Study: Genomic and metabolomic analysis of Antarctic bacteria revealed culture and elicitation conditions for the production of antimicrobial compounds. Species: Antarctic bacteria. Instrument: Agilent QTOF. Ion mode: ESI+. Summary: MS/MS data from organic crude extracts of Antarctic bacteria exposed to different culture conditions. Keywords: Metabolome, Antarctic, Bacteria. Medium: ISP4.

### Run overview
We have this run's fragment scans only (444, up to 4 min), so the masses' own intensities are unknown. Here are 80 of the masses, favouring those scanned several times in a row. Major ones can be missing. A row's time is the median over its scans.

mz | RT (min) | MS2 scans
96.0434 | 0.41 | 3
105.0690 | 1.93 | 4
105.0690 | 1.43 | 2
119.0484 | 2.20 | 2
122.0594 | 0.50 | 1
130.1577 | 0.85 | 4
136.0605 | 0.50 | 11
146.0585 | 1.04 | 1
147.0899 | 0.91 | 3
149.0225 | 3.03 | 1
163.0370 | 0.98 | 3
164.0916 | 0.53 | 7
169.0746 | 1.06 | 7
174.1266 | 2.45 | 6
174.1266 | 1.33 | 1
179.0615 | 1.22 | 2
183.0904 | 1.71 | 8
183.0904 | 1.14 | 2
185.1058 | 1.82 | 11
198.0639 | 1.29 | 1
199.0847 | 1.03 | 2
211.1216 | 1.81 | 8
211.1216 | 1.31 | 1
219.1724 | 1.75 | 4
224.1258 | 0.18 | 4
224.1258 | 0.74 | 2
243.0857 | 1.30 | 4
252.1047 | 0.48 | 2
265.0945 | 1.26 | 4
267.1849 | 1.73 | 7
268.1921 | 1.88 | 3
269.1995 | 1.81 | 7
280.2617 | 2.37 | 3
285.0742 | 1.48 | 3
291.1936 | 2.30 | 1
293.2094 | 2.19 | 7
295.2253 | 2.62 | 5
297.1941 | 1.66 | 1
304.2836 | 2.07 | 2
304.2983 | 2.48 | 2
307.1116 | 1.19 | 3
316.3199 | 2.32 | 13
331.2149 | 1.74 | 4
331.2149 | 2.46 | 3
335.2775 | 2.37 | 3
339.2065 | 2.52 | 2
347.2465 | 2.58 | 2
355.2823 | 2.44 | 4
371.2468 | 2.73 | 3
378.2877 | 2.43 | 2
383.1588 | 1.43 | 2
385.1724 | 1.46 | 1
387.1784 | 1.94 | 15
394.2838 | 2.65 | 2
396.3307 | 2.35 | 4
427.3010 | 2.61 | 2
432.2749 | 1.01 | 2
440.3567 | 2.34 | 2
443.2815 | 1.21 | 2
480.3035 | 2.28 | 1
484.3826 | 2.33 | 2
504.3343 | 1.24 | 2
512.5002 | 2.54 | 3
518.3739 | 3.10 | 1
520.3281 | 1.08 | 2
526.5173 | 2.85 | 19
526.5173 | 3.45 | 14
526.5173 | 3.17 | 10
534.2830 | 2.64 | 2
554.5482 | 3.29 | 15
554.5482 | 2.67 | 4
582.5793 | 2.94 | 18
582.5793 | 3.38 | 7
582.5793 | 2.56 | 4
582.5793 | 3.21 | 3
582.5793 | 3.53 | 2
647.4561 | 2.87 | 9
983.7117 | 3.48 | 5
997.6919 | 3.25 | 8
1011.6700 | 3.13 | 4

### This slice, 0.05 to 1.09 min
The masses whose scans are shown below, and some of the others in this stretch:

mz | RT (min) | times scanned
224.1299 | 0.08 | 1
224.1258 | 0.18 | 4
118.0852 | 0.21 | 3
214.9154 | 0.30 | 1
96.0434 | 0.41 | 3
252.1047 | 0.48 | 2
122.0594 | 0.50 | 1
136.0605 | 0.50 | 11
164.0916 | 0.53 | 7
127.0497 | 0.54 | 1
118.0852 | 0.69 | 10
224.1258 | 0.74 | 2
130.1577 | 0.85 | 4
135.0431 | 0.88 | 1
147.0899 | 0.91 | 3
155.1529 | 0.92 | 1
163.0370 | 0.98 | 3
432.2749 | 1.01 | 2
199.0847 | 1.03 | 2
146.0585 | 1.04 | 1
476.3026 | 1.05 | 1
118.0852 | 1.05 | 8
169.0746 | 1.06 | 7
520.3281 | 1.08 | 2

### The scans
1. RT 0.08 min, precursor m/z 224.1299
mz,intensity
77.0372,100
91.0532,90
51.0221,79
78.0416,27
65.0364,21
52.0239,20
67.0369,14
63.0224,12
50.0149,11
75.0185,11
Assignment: Formula candidates: C9H22NO3S+ 0.50. Assuming C9H22NO3S+: peaks explained: 91.0532 C7H7+, 77.0372 C6H5+, 63.0224 C5H3+, 51.0221 C4H3+. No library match.

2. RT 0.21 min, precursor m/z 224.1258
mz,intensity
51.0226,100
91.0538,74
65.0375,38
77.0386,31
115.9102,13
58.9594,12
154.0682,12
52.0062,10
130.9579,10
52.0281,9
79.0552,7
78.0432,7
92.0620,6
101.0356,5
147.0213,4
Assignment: The ion is C12H18NO3+. This scan alone may not settle the call. (p = 0.98).
Peak assignments:
  51.0226 C4H3+
  65.0375 C5H5+
  77.0386 C6H5+
  79.0552 C6H7+
  91.0538 C7H7+

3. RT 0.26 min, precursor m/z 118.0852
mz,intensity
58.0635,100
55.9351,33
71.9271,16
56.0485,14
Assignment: The ion is C5H12NO2+. (p = 0.97). Likely class: Carboxylic acids and derivatives.
Peak assignments:
  56.0485 C3H6N+
  58.0635 C3H8N+

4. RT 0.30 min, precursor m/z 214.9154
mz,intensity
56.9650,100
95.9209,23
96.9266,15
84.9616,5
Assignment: Reads as inorganic or metal-containing ion. (p = 0.80)

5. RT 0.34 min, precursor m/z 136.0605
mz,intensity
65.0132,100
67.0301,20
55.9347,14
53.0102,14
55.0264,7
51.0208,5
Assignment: The ion is C5H6N5+. (p = 1.00).
Peak assignments:
  65.0132 C3HN2+
  67.0301 C3H3N2+

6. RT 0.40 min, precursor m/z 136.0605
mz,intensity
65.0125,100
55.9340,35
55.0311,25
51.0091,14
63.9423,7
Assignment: The ion is C5H6N5+. (p = 0.95).
Peak assignments:
  65.0125 C3HN2+

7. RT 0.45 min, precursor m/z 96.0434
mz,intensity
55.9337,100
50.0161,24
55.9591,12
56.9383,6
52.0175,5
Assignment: Best ion formula, uncertain: C5H6NO+. Much of the strong signal is not assigned to this ion.

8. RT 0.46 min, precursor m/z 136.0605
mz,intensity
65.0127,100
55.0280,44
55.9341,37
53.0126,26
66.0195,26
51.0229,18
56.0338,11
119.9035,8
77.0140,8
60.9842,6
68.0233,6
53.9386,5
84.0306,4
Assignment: The ion is C5H6N5+. (p = 1.00).
Peak assignments:
  53.0126 C2HN2+
  55.0280 C2H3N2+
  65.0127 C3HN2+
  77.0140 C4HN2+

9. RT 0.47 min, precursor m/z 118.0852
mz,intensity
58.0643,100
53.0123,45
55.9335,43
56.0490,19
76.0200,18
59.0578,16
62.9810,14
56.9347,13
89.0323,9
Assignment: The ion is C5H12NO2+. This scan alone may not settle the call. Much of the strong signal is not assigned to this ion.

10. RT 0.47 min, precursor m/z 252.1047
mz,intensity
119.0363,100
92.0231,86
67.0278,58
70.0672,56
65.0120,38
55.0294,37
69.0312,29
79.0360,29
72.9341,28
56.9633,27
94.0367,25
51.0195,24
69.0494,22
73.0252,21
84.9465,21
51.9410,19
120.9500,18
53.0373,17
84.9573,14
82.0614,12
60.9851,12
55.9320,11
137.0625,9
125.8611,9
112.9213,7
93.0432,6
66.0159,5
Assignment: By mass alone: 67.0278 C3H3N2+, 55.0294 C2H3N2+. Formula: undetermined. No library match.

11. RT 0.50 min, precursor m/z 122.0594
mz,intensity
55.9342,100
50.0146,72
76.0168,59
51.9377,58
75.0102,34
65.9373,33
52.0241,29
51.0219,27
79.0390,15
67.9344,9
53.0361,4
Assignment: Likely formula C7H7NO ([M+H]+, ion C7H8NO+). Much of the strong signal is not assigned to this ion.

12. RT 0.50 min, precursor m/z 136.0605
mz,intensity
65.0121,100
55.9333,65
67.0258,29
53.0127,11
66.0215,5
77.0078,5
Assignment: The ion is C5H6N5+. (p = 1.00).
Peak assignments:
  53.0127 C2HN2+
  65.0121 C3HN2+

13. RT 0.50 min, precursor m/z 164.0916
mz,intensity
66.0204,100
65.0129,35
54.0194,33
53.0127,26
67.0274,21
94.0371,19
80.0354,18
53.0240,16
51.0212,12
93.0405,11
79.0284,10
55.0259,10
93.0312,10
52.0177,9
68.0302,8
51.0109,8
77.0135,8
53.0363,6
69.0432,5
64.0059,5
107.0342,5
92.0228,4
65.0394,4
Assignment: Likely 6-dimethylaminopurine, CN(C)c1ncnc2nc[nH]c12 (C7H9N5, [M+H]+). (p = 0.86).
Ranked candidates for C7H9N5 [M+H]+:
  6-dimethylaminopurine, CN(C)c1ncnc2nc[nH]c12: 86%
  not listed: 14%
Peak assignments:
  51.0212 C4H3+
  52.0177 C3H2N+
  53.0127 C2HN2+
  65.0129 C3HN2+
  67.0274 C3H3N2+
  69.0432 C3H5N2+
  77.0135 C4HN2+
  79.0284 C4H3N2+
  92.0228 C4H2N3+
  107.0342 C4H3N4+

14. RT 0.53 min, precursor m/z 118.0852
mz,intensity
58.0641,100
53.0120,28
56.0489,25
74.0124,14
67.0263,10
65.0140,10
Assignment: The ion is C5H12NO2+. (p = 0.97).
Peak assignments:
  56.0489 C3H6N+
  58.0641 C3H8N+

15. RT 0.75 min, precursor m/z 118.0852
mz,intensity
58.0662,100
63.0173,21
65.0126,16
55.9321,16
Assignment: The ion is C5H12NO2+. (p = 0.93).
Peak assignments:
  58.0662 C3H8N+

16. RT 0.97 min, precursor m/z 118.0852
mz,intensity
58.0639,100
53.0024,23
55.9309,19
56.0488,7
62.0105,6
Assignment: The ion is C5H12NO2+. (p = 0.92).
Peak assignments:
  53.0024 C3HO+
  56.0488 C3H6N+
  58.0639 C3H8N+

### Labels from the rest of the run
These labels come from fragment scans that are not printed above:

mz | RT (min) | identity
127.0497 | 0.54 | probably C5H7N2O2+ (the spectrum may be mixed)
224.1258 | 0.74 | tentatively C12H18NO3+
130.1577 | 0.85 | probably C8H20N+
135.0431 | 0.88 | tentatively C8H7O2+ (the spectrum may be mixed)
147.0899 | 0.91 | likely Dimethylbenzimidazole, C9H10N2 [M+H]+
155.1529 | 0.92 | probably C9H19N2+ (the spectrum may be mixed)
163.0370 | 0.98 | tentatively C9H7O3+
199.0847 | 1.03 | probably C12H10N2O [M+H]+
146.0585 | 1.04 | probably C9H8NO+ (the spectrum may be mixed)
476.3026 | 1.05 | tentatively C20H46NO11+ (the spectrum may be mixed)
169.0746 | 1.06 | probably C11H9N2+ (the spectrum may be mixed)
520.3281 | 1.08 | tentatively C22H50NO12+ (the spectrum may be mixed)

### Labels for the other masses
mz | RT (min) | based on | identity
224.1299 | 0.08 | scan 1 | no label
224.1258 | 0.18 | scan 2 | probably C12H18NO3+
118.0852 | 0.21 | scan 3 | C5H12NO2+
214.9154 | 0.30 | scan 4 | probably an inorganic or metal-containing ion
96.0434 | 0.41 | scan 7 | tentatively C5H6NO+ (the spectrum may be mixed)
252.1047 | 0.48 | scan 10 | no label
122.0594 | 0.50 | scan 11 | probably C7H7NO [M+H]+ (the spectrum may be mixed)
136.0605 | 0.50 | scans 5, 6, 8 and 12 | C5H6N5+
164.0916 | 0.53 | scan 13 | likely 6-dimethylaminopurine, C7H9N5 [M+H]+
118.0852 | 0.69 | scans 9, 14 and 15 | probably C5H12NO2+ (the spectrum may be mixed)
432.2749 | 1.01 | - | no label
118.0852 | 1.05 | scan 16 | C5H12NO2+